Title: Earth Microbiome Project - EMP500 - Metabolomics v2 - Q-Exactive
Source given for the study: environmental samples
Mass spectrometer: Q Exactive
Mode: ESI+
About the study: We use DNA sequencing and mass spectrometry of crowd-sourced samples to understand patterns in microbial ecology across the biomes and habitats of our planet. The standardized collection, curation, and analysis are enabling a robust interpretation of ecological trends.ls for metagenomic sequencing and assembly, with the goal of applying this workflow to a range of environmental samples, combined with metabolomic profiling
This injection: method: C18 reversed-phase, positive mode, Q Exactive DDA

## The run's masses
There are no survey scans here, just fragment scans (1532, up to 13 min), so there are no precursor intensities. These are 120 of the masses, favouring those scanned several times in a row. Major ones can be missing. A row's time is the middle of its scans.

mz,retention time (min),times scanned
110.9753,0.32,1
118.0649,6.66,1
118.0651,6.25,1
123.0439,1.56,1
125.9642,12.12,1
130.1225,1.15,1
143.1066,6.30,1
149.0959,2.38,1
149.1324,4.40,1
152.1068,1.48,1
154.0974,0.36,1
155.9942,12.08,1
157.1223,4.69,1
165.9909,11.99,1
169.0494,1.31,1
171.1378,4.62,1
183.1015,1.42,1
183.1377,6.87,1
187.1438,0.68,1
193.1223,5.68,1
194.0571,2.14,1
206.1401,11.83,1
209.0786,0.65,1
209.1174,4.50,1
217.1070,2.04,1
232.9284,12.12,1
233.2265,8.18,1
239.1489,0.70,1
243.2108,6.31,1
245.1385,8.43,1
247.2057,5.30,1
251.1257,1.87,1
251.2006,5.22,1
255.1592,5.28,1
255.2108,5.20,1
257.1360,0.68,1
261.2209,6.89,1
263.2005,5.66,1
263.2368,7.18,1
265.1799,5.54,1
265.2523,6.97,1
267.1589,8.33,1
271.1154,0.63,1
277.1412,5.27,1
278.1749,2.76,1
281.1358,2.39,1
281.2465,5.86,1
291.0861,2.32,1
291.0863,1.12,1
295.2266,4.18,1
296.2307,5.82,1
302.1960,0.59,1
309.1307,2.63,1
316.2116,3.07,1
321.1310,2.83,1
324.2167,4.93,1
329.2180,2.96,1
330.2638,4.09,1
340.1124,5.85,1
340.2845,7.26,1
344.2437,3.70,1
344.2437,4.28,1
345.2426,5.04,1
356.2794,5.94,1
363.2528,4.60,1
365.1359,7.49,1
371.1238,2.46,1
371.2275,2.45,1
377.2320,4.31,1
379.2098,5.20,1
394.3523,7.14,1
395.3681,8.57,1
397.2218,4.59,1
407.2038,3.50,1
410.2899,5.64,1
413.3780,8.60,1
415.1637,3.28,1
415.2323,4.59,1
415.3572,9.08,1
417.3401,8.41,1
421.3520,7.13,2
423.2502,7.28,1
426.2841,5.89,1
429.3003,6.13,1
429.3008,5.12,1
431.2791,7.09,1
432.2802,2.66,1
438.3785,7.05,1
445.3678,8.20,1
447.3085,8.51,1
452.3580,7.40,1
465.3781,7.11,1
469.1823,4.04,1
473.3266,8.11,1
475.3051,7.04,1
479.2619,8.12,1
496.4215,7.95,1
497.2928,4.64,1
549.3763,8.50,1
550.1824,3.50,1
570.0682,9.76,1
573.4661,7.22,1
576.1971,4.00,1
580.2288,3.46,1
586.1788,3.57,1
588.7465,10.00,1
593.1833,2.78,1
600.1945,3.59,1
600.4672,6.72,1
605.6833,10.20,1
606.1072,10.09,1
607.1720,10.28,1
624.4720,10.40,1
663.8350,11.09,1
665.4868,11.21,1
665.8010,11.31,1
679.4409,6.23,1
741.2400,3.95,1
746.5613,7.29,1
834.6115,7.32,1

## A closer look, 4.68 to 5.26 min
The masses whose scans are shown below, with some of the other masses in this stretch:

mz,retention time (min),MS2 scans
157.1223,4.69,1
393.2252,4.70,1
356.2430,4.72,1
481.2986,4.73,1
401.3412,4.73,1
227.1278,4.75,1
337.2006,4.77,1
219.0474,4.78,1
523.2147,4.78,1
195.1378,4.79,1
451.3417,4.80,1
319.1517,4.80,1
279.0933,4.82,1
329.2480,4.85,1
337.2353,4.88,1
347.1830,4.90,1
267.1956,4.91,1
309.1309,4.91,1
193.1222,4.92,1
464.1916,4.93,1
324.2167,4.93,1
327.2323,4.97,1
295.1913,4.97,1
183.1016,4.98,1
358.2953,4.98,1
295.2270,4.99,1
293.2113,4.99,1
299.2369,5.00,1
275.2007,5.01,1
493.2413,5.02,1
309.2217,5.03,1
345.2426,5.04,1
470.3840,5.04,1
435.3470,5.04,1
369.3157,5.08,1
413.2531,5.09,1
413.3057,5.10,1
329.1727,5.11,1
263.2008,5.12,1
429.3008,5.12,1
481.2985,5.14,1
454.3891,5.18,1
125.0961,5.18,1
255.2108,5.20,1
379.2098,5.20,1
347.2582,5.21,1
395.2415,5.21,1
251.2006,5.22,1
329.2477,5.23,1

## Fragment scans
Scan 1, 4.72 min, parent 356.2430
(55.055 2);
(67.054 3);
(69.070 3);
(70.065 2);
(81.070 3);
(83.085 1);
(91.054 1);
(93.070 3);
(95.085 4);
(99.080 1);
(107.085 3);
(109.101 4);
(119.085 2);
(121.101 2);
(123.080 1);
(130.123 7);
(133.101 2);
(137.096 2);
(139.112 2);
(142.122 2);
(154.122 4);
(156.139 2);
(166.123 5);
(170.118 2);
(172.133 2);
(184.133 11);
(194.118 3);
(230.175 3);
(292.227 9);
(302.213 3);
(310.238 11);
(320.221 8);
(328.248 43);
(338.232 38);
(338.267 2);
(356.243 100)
Composition C19H34NO5+; not identified further.
Peaks: 67.054 = C5H7+ | 69.070 = C5H9+ | 70.065 = C4H8N+ | 81.070 = C6H9+ | 93.070 = C7H9+ | 95.085 = C7H11+ | 107.085 = C8H11+ | 109.101 = C8H13+ | 119.085 = C9H11+ | 130.123 = C7H16NO+ | 133.101 = C10H13+ | 137.096 = C9H13O+ | 139.112 = C9H15O+ | 142.122 = C8H16NO+ | 154.122 = C9H16NO+ | 156.139 = C9H18NO+ | 166.123 = C10H16NO+ | 170.118 = C9H16NO2+ | 172.133 = C9H18NO2+ | 184.133 = C10H18NO2+ | 194.118 = C11H16NO2+ | 230.175 = C12H24NO3+ | 292.227 = C18H30NO2+ | 310.238 = C18H32NO3+ | 320.221 = C19H30NO3+ | 328.248 = C18H34NO4+ | 338.232 = C19H32NO4+ | 356.243 = C19H34NO5+ precursor

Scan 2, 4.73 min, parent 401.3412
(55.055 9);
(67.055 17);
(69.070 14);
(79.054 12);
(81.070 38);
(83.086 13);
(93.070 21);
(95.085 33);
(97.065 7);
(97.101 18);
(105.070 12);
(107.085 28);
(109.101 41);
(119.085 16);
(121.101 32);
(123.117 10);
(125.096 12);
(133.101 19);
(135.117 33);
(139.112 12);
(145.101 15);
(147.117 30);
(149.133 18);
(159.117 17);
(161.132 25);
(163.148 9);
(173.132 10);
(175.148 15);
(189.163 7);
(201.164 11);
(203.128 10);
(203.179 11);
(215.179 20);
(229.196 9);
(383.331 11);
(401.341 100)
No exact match. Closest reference: 24(S)-hydroxycholesterol, CC(C)C(O)CCC(C)C1CCC2C3CC=C4CC(O)CCC4(C)C3CCC12C ([M+H-H2O]+ 385.3465), shifted by +15.9949 (+O). That gives C27H45O2+. Most simply an extra oxygen (hydroxylated or oxidized form), position undetermined. The link is tentative.
Peaks: 55.055 = C4H7+ | 67.055 = C5H7+ | 69.070 = C5H9+ | 81.070 = C6H9+ | 83.086 = C6H11+ | 93.070 = C7H9+ | 95.085 = C7H11+ | 97.065 = C6H9O+ | 97.101 = C7H13+ | 105.070 = C8H9+ | 107.085 = C8H11+ | 109.101 = C8H13+ | 119.085 = C9H11+ | 123.117 = C9H15+ | 125.096 = C8H13O+ | 133.101 = C10H13+ | 135.117 = C10H15+ | 139.112 = C9H15O+ | 145.101 = C11H13+ | 147.117 = C11H15+ | 149.133 = C11H17+ | 159.117 = C12H15+ | 161.132 = C12H17+ | 163.148 = C12H19+ | 173.132 = C13H17+ | 175.148 = C13H19+ | 189.163 = C14H21+ | 201.164 = C15H21+ | 203.179 = C15H23+ | 215.179 = C16H23+ | 229.196 = C17H25+ | 383.331 = C27H43O+ | 401.341 = C27H45O2+ precursor

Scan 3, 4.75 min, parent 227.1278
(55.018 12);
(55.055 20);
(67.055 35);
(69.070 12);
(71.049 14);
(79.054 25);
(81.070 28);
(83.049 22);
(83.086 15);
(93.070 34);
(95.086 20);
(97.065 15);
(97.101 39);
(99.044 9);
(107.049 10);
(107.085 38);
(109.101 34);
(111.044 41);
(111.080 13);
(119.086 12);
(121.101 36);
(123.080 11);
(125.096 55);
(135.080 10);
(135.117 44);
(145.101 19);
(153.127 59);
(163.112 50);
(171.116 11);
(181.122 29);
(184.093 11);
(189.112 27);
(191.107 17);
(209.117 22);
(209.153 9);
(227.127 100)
Composition C12H19O4+; not identified further.
Peaks: 55.018 = C3H3O+ | 55.055 = C4H7+ | 67.055 = C5H7+ | 69.070 = C5H9+ | 71.049 = C4H7O+ | 79.054 = C6H7+ | 81.070 = C6H9+ | 83.049 = C5H7O+ | 83.086 = C6H11+ | 93.070 = C7H9+ | 95.086 = C7H11+ | 97.065 = C6H9O+ | 97.101 = C7H13+ | 99.044 = C5H7O2+ | 107.049 = C7H7O+ | 107.085 = C8H11+ | 109.101 = C8H13+ | 111.044 = C6H7O2+ | 111.080 = C7H11O+ | 119.086 = C9H11+ | 123.080 = C8H11O+ | 125.096 = C8H13O+ | 135.080 = C9H11O+ | 135.117 = C10H15+ | 145.101 = C11H13+ | 153.127 = C10H17O+ | 163.112 = C11H15O+ | 181.122 = C11H17O2+ | 189.112 = C9H17O4+ | 191.107 = C12H15O2+ | 209.117 = C12H17O3+ | 227.127 = C12H19O4+ precursor

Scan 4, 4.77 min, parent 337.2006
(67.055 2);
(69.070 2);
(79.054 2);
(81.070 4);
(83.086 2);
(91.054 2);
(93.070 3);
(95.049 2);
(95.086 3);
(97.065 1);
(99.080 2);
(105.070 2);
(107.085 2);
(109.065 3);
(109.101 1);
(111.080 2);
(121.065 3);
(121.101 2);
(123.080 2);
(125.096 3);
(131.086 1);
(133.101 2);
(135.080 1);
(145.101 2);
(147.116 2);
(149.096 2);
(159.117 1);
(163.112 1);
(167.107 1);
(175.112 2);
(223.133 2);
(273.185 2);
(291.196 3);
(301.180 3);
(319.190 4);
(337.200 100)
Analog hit: FA 18:2;O3 | [M+H-2H2O]+ | delta +43.9898 | +CO2. That gives C19H29O5+. The formula is firmer than the structure.
Peaks: 67.055 = C5H7+ | 69.070 = C5H9+ | 79.054 = C6H7+ | 81.070 = C6H9+ | 83.086 = C6H11+ | 91.054 = C7H7+ | 93.070 = C7H9+ | 95.049 = C6H7O+ | 95.086 = C7H11+ | 97.065 = C6H9O+ | 105.070 = C8H9+ | 107.085 = C8H11+ | 109.065 = C7H9O+ | 109.101 = C8H13+ | 121.065 = C8H9O+ | 123.080 = C8H11O+ | 125.096 = C8H13O+ | 131.086 = C10H11+ | 133.101 = C10H13+ | 135.080 = C9H11O+ | 145.101 = C11H13+ | 147.116 = C11H15+ | 149.096 = C10H13O+ | 159.117 = C12H15+ | 163.112 = C11H15O+ | 167.107 = C10H15O2+ | 273.185 = C18H25O2+ | 291.196 = C18H27O3+ | 301.180 = C19H25O3+ | 319.190 = C19H27O4+ | 337.200 = C19H29O5+ precursor

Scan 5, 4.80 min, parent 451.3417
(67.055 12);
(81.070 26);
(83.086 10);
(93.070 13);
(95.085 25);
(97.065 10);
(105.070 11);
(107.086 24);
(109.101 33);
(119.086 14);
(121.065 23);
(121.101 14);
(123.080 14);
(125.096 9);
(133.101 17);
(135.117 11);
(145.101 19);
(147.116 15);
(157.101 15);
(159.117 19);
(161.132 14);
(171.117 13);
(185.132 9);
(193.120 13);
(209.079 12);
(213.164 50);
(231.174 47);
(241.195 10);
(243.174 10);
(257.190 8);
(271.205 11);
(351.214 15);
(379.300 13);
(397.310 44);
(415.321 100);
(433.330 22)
Composition C27H47O5+; not identified further.
Peaks: 67.055 = C5H7+ | 81.070 = C6H9+ | 83.086 = C6H11+ | 93.070 = C7H9+ | 95.085 = C7H11+ | 97.065 = C6H9O+ | 105.070 = C8H9+ | 107.086 = C8H11+ | 109.101 = C8H13+ | 119.086 = C9H11+ | 121.065 = C8H9O+ | 123.080 = C8H11O+ | 125.096 = C8H13O+ | 133.101 = C10H13+ | 135.117 = C10H15+ | 145.101 = C11H13+ | 147.116 = C11H15+ | 157.101 = C12H13+ | 159.117 = C12H15+ | 161.132 = C12H17+ | 171.117 = C13H15+ | 185.132 = C14H17+ | 213.164 = C16H21+ | 231.174 = C16H23O+ | 241.195 = C18H25+ | 243.174 = C17H23O+ | 379.300 = C27H39O+ | 397.310 = C27H41O2+ | 415.321 = C27H43O3+ | 433.330 = C27H45O4+

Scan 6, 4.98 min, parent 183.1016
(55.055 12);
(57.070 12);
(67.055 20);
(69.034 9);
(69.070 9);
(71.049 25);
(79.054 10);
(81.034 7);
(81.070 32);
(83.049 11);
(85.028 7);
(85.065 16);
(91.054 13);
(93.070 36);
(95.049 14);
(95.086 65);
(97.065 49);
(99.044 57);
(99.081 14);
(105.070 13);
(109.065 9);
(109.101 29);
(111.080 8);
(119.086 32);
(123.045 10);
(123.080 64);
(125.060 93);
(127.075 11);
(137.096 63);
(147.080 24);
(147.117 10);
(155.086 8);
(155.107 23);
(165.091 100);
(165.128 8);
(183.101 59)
Composition C10H15O3+; not identified further.
Peaks: 55.055 = C4H7+ | 57.070 = C4H9+ | 67.055 = C5H7+ | 69.034 = C4H5O+ | 69.070 = C5H9+ | 71.049 = C4H7O+ | 79.054 = C6H7+ | 81.034 = C5H5O+ | 81.070 = C6H9+ | 83.049 = C5H7O+ | 85.028 = C4H5O2+ | 85.065 = C5H9O+ | 91.054 = C7H7+ | 93.070 = C7H9+ | 95.049 = C6H7O+ | 95.086 = C7H11+ | 97.065 = C6H9O+ | 99.044 = C5H7O2+ | 99.081 = C6H11O+ | 105.070 = C8H9+ | 109.065 = C7H9O+ | 109.101 = C8H13+ | 111.080 = C7H11O+ | 119.086 = C9H11+ | 123.045 = C7H7O2+ | 123.080 = C8H11O+ | 125.060 = C7H9O2+ | 127.075 = C7H11O2+ | 137.096 = C9H13O+ | 147.080 = C10H11O+ | 155.107 = C9H15O2+ | 165.091 = C10H13O2+ | 183.101 = C10H15O3+ precursor

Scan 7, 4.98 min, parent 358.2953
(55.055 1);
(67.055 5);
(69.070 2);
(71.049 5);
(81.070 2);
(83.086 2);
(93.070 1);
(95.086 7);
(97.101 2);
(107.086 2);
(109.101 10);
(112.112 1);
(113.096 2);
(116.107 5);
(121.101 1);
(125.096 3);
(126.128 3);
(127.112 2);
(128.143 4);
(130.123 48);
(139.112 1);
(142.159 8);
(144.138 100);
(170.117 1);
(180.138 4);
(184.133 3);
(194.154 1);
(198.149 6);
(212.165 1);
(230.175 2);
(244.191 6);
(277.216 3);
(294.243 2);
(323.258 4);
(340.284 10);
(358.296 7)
Best ion formula, uncertain: C20H40NO4+.
Peaks: 67.055 = C5H7+ | 71.049 = C4H7O+ | 95.086 = C7H11+ | 109.101 = C8H13+ | 116.107 = C6H14NO+ | 130.123 = C7H16NO+ | 142.159 = C9H20N+ | 144.138 = C8H18NO+ | 180.138 = C11H18NO+ | 198.149 = C11H20NO2+ | 244.191 = C13H26NO3+ | 340.284 = C20H38NO3+ | 358.296 = C20H40NO4+ precursor

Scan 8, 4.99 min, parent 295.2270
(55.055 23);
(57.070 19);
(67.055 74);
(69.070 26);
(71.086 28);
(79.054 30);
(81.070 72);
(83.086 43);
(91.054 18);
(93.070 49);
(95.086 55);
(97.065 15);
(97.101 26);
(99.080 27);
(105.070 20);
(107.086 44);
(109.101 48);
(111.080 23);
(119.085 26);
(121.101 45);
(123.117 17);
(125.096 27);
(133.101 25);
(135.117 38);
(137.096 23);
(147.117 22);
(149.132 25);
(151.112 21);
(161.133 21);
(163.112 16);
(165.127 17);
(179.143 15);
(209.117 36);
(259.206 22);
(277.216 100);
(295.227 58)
Composition C18H31O3+; not identified further.
Peaks: 55.055 = C4H7+ | 57.070 = C4H9+ | 67.055 = C5H7+ | 69.070 = C5H9+ | 71.086 = C5H11+ | 79.054 = C6H7+ | 81.070 = C6H9+ | 83.086 = C6H11+ | 91.054 = C7H7+ | 93.070 = C7H9+ | 95.086 = C7H11+ | 97.065 = C6H9O+ | 97.101 = C7H13+ | 99.080 = C6H11O+ | 105.070 = C8H9+ | 107.086 = C8H11+ | 109.101 = C8H13+ | 111.080 = C7H11O+ | 119.085 = C9H11+ | 123.117 = C9H15+ | 125.096 = C8H13O+ | 133.101 = C10H13+ | 135.117 = C10H15+ | 137.096 = C9H13O+ | 147.117 = C11H15+ | 149.132 = C11H17+ | 151.112 = C10H15O+ | 161.133 = C12H17+ | 163.112 = C11H15O+ | 165.127 = C11H17O+ | 179.143 = C12H19O+ | 209.117 = C12H17O3+ | 259.206 = C18H27O+ | 277.216 = C18H29O2+ | 295.227 = C18H31O3+ precursor

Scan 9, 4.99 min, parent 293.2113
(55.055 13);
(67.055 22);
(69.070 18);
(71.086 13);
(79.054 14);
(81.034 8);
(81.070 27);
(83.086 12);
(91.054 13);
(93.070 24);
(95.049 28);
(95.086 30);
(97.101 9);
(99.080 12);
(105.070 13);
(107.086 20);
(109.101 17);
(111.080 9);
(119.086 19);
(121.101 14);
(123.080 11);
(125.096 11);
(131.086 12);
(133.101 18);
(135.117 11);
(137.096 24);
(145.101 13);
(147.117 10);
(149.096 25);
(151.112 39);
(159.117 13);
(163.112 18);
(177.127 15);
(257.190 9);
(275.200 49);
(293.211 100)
Composition C18H29O3+; not identified further.
Peaks: 55.055 = C4H7+ | 67.055 = C5H7+ | 69.070 = C5H9+ | 71.086 = C5H11+ | 79.054 = C6H7+ | 81.034 = C5H5O+ | 81.070 = C6H9+ | 83.086 = C6H11+ | 91.054 = C7H7+ | 93.070 = C7H9+ | 95.049 = C6H7O+ | 95.086 = C7H11+ | 97.101 = C7H13+ | 99.080 = C6H11O+ | 105.070 = C8H9+ | 107.086 = C8H11+ | 109.101 = C8H13+ | 111.080 = C7H11O+ | 119.086 = C9H11+ | 123.080 = C8H11O+ | 125.096 = C8H13O+ | 131.086 = C10H11+ | 133.101 = C10H13+ | 135.117 = C10H15+ | 137.096 = C9H13O+ | 145.101 = C11H13+ | 147.117 = C11H15+ | 149.096 = C10H13O+ | 151.112 = C10H15O+ | 159.117 = C12H15+ | 163.112 = C11H15O+ | 177.127 = C12H17O+ | 257.190 = C18H25O+ | 275.200 = C18H27O2+ | 293.211 = C18H29O3+ precursor

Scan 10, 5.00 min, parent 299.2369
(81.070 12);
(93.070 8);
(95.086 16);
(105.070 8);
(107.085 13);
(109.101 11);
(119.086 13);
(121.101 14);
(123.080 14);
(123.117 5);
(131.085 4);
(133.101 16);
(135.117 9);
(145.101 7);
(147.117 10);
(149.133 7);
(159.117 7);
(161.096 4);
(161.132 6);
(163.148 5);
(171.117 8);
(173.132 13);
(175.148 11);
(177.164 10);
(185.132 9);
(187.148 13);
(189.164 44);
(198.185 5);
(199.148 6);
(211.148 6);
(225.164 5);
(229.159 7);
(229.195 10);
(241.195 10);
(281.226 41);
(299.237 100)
Composition C21H31O+; not identified further.
Peaks: 81.070 = C6H9+ | 93.070 = C7H9+ | 95.086 = C7H11+ | 105.070 = C8H9+ | 107.085 = C8H11+ | 109.101 = C8H13+ | 119.086 = C9H11+ | 123.080 = C8H11O+ | 123.117 = C9H15+ | 131.085 = C10H11+ | 133.101 = C10H13+ | 135.117 = C10H15+ | 145.101 = C11H13+ | 147.117 = C11H15+ | 149.133 = C11H17+ | 159.117 = C12H15+ | 161.096 = C11H13O+ | 161.132 = C12H17+ | 163.148 = C12H19+ | 171.117 = C13H15+ | 173.132 = C13H17+ | 175.148 = C13H19+ | 177.164 = C13H21+ | 185.132 = C14H17+ | 187.148 = C14H19+ | 189.164 = C14H21+ | 199.148 = C15H19+ | 211.148 = C16H19+ | 225.164 = C17H21+ | 229.159 = C16H21O+ | 229.195 = C17H25+ | 241.195 = C18H25+ | 281.226 = C21H29+ | 299.237 = C21H31O+ precursor

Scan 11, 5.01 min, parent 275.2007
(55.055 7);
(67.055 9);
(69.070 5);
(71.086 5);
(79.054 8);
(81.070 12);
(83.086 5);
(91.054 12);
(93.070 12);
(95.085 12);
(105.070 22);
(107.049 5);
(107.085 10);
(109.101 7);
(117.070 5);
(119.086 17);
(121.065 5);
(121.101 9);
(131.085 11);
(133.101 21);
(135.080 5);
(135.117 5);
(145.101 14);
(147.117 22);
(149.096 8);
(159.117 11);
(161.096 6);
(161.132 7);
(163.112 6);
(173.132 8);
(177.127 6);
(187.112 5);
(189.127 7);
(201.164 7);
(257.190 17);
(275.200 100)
Composition C18H27O2+; not identified further. Class: Fatty Acyls.
Peaks: 55.055 = C4H7+ | 67.055 = C5H7+ | 69.070 = C5H9+ | 71.086 = C5H11+ | 79.054 = C6H7+ | 81.070 = C6H9+ | 83.086 = C6H11+ | 91.054 = C7H7+ | 93.070 = C7H9+ | 95.085 = C7H11+ | 105.070 = C8H9+ | 107.049 = C7H7O+ | 107.085 = C8H11+ | 109.101 = C8H13+ | 117.070 = C9H9+ | 119.086 = C9H11+ | 121.065 = C8H9O+ | 131.085 = C10H11+ | 133.101 = C10H13+ | 135.080 = C9H11O+ | 135.117 = C10H15+ | 145.101 = C11H13+ | 147.117 = C11H15+ | 149.096 = C10H13O+ | 159.117 = C12H15+ | 161.096 = C11H13O+ | 161.132 = C12H17+ | 163.112 = C11H15O+ | 173.132 = C13H17+ | 177.127 = C12H17O+ | 187.112 = C13H15O+ | 189.127 = C13H17O+ | 201.164 = C15H21+ | 257.190 = C18H25O+ | 275.200 = C18H27O2+ precursor

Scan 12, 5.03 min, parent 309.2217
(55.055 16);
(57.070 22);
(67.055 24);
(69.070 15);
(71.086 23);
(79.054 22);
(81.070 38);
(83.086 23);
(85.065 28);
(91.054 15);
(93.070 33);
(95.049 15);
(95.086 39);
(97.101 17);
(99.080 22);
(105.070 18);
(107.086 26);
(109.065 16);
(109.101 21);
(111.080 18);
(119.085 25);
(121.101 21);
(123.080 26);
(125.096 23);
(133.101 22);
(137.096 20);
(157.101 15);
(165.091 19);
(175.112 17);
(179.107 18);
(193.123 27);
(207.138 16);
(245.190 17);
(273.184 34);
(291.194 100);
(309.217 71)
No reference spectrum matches. No confident formula. By mass alone: 157.101 C12H13+, 137.096 C9H13O+, 133.101 C10H13+, 125.096 C8H13O+, 123.080 C8H11O+, 119.085 C9H11+, 111.080 C7H11O+, 109.101 C8H13+, 109.065 C7H9O+, 107.086 C8H11+, 105.070 C8H9+, 99.080 C6H11O+, 97.101 C7H13+, 95.086 C7H11+, 95.049 C6H7O+, 93.070 C7H9+, 91.054 C7H7+, 85.065 C5H9O+, 83.086 C6H11+, 81.070 C6H9+, 79.054 C6H7+, 71.086 C5H11+, 69.070 C5H9+, 67.055 C5H7+, 57.070 C4H9+, 55.055 C4H7+.

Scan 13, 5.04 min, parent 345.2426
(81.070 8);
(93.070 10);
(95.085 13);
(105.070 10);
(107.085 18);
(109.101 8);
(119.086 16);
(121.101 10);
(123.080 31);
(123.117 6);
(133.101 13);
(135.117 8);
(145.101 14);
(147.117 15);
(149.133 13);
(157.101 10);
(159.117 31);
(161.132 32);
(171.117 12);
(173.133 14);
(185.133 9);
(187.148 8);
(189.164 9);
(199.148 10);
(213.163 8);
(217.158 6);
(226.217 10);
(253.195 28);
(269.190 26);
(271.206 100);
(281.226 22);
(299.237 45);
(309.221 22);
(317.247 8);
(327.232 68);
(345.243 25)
Composition C22H33O3+; not identified further.
Peaks: 81.070 = C6H9+ | 93.070 = C7H9+ | 95.085 = C7H11+ | 105.070 = C8H9+ | 107.085 = C8H11+ | 109.101 = C8H13+ | 119.086 = C9H11+ | 123.080 = C8H11O+ | 123.117 = C9H15+ | 133.101 = C10H13+ | 135.117 = C10H15+ | 145.101 = C11H13+ | 147.117 = C11H15+ | 149.133 = C11H17+ | 157.101 = C12H13+ | 159.117 = C12H15+ | 161.132 = C12H17+ | 171.117 = C13H15+ | 173.133 = C13H17+ | 185.133 = C14H17+ | 187.148 = C14H19+ | 189.164 = C14H21+ | 199.148 = C15H19+ | 213.163 = C16H21+ | 217.158 = C15H21O+ | 253.195 = C19H25+ | 269.190 = C19H25O+ | 271.206 = C19H27O+ | 281.226 = C21H29+ | 299.237 = C21H31O+ | 309.221 = C22H29O+ | 317.247 = C21H33O2+ | 327.232 = C22H31O2+ | 345.243 = C22H33O3+ precursor

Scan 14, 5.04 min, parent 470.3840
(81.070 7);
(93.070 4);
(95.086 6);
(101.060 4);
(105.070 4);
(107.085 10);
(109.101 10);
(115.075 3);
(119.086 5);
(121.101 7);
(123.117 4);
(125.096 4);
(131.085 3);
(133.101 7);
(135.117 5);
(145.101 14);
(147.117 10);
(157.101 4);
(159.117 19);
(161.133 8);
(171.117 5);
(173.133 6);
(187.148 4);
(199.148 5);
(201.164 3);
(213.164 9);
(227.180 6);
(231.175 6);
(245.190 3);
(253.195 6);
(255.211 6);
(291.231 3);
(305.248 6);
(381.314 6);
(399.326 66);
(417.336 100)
Latimerol, CC(CCCC(CO)CO)C1CCC2C3C(O)CC4CC(O)CCC4(C)C3CC(O)C12C or a close isomer (C27H48O5, [M+NH4]+). Class: Steroids and steroid derivatives.
Ranked candidates for C27H48O5 [M+NH4]+: Latimerol, CC(CCCC(CO)CO)C1CCC2C3C(O)CC4CC(O)CCC4(C)C3CC(O)C12C: 0.14 | not listed: 0.86
Peaks: 81.070 = C6H9+ | 93.070 = C7H9+ | 95.086 = C7H11+ | 105.070 = C8H9+ | 107.085 = C8H11+ | 109.101 = C8H13+ | 119.086 = C9H11+ | 125.096 = C8H13O+ | 133.101 = C10H13+ | 135.117 = C10H15+ | 145.101 = C11H13+ | 147.117 = C11H15+ | 157.101 = C12H13+ | 159.117 = C12H15+ | 161.133 = C12H17+ | 171.117 = C13H15+ | 173.133 = C13H17+ | 199.148 = C15H19+ | 213.164 = C16H21+ | 227.180 = C17H23+ | 231.175 = C16H23O+ | 253.195 = C19H25+ | 255.211 = C19H27+ | 381.314 = C27H41O+ | 399.326 = C27H43O2+ | 417.336 = C27H45O3+

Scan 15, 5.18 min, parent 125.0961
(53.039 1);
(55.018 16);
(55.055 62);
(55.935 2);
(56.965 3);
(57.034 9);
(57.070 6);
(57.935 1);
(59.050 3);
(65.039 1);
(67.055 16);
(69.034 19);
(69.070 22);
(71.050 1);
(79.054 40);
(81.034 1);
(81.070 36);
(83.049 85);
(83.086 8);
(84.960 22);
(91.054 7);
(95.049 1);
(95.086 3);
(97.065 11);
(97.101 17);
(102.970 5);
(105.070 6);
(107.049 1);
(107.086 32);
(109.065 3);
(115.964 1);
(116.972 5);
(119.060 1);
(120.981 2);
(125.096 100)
Composition C8H13O+; not identified further.
Peaks: 55.018 = C3H3O+ | 55.055 = C4H7+ | 57.034 = C3H5O+ | 57.070 = C4H9+ | 67.055 = C5H7+ | 69.034 = C4H5O+ | 69.070 = C5H9+ | 79.054 = C6H7+ | 81.070 = C6H9+ | 83.049 = C5H7O+ | 83.086 = C6H11+ | 91.054 = C7H7+ | 97.065 = C6H9O+ | 97.101 = C7H13+ | 107.086 = C8H11+ | 125.096 = C8H13O+ precursor

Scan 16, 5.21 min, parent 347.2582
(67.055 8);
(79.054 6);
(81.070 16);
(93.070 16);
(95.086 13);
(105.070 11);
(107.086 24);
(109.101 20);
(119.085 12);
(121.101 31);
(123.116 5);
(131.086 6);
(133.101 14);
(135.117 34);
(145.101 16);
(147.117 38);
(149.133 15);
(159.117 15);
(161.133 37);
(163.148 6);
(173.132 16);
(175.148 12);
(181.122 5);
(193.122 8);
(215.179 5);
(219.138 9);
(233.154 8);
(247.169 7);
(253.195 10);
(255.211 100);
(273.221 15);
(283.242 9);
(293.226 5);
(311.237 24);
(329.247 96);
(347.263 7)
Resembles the [M+H-H2O]+ spectrum of Deoxycholic acid (CC(CCC(=O)O)C1CCC2C3CCC4CC(O)CCC4(C)C3CC(O)C12C, m/z 375.2894); the precursor differs by -C2H4. That gives C22H35O3+. The scaffold is a hypothesis.
Peaks: 67.055 = C5H7+ | 79.054 = C6H7+ | 81.070 = C6H9+ | 93.070 = C7H9+ | 95.086 = C7H11+ | 105.070 = C8H9+ | 107.086 = C8H11+ | 109.101 = C8H13+ | 119.085 = C9H11+ | 123.116 = C9H15+ | 131.086 = C10H11+ | 133.101 = C10H13+ | 135.117 = C10H15+ | 145.101 = C11H13+ | 147.117 = C11H15+ | 149.133 = C11H17+ | 159.117 = C12H15+ | 161.133 = C12H17+ | 163.148 = C12H19+ | 173.132 = C13H17+ | 175.148 = C13H19+ | 181.122 = C11H17O2+ | 193.122 = C12H17O2+ | 215.179 = C16H23+ | 233.154 = C15H21O2+ | 247.169 = C16H23O2+ | 283.242 = C21H31+ | 293.226 = C22H29+ | 311.237 = C22H31O+ | 329.247 = C22H33O2+

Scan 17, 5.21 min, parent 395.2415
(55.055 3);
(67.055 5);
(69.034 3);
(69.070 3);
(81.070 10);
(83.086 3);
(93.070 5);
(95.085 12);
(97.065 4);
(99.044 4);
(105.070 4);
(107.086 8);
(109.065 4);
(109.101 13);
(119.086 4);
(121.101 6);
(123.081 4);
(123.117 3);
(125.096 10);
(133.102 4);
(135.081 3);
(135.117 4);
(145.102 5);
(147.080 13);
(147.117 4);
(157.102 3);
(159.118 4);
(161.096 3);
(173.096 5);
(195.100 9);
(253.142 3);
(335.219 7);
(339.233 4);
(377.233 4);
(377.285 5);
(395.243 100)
Formula only (level 4): C22H34O6, [M+H]+.
Peaks: 55.055 = C4H7+ | 67.055 = C5H7+ | 69.034 = C4H5O+ | 69.070 = C5H9+ | 81.070 = C6H9+ | 83.086 = C6H11+ | 93.070 = C7H9+ | 95.085 = C7H11+ | 97.065 = C6H9O+ | 99.044 = C5H7O2+ | 105.070 = C8H9+ | 107.086 = C8H11+ | 109.065 = C7H9O+ | 109.101 = C8H13+ | 119.086 = C9H11+ | 123.081 = C8H11O+ | 123.117 = C9H15+ | 125.096 = C8H13O+ | 133.102 = C10H13+ | 135.081 = C9H11O+ | 135.117 = C10H15+ | 145.102 = C11H13+ | 147.080 = C10H11O+ | 147.117 = C11H15+ | 159.118 = C12H15+ | 161.096 = C11H13O+ | 173.096 = C12H13O+ | 377.233 = C22H33O5+ | 395.243 = C22H35O6+ precursor

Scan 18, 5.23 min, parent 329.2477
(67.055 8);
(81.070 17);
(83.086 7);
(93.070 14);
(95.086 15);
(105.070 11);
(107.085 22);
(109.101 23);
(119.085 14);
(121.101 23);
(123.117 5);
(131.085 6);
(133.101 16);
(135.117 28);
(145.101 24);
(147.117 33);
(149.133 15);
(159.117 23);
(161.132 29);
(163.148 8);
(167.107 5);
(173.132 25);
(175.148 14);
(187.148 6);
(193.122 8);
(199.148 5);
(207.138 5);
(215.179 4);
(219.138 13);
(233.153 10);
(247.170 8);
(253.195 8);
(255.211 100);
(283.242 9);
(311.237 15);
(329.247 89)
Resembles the [M+H-H2O]+ spectrum of Androsterone (CC12CCC3C(CCC4CC(O)CCC43C)C1CCC2=O, m/z 273.2213); the precursor differs by +C3H4O. That gives C22H33O2+. The scaffold is a hypothesis.
Peaks: 67.055 = C5H7+ | 81.070 = C6H9+ | 83.086 = C6H11+ | 93.070 = C7H9+ | 95.086 = C7H11+ | 105.070 = C8H9+ | 107.085 = C8H11+ | 109.101 = C8H13+ | 119.085 = C9H11+ | 123.117 = C9H15+ | 131.085 = C10H11+ | 133.101 = C10H13+ | 135.117 = C10H15+ | 145.101 = C11H13+ | 147.117 = C11H15+ | 149.133 = C11H17+ | 159.117 = C12H15+ | 161.132 = C12H17+ | 163.148 = C12H19+ | 173.132 = C13H17+ | 175.148 = C13H19+ | 187.148 = C14H19+ | 193.122 = C12H17O2+ | 199.148 = C15H19+ | 215.179 = C16H23+ | 219.138 = C14H19O2+ | 233.153 = C15H21O2+ | 255.211 = C19H27+ | 311.237 = C22H31O+ | 329.247 = C22H33O2+ precursor

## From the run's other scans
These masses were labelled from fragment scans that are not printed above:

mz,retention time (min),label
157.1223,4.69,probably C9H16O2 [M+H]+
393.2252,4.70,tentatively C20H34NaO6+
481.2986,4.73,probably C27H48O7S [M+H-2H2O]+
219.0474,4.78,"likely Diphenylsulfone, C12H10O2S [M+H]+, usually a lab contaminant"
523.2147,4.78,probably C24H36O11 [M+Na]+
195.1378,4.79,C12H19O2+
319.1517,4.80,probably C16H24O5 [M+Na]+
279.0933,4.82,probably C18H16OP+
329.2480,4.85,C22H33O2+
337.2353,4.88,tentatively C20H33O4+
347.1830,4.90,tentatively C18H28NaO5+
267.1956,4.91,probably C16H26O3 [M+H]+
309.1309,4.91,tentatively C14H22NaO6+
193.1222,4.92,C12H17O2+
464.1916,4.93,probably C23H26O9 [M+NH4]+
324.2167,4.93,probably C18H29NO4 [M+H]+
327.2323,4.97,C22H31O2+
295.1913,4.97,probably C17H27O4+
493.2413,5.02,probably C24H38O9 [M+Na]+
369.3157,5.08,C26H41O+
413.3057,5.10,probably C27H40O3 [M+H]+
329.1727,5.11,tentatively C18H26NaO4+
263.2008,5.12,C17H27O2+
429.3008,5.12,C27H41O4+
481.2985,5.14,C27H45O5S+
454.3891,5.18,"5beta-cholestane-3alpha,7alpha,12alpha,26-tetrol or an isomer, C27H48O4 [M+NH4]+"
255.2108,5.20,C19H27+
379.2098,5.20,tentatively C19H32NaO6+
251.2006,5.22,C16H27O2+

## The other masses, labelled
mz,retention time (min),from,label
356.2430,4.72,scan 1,C19H34NO5+
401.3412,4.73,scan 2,C27H45O2+
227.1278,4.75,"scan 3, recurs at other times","C12H19O4+ (perhaps background, or a peak's tail)"
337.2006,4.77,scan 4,C19H29O5+
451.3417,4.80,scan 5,C27H47O5+
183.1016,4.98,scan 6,C10H15O3+
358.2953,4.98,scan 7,tentatively C20H40NO4+
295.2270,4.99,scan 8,C18H31O3+
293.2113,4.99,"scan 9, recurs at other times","C18H29O3+ (perhaps background, or a peak's tail)"
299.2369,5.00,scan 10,C21H31O+
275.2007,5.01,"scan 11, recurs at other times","C18H27O2+ (perhaps background, or a peak's tail)"
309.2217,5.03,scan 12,unassigned
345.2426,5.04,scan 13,C22H33O3+
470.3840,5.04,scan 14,"Latimerol or an isomer, C27H48O5 [M+NH4]+"
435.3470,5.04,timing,probably [M+H-H2O]+ of the molecule that gives 470.3840 (Latimerol or an isomer)
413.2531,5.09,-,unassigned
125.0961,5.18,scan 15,C8H13O+
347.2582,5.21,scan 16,C22H35O3+
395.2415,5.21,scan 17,probably C22H34O6 [M+H]+
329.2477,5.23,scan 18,C22H33O2+

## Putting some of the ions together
- At 5.04 min, 2 masses probably come from one molecule, Latimerol or an isomer (C27H48O5): 470.3840 [M+NH4]+ and 435.3470 [M+H-H2O]+.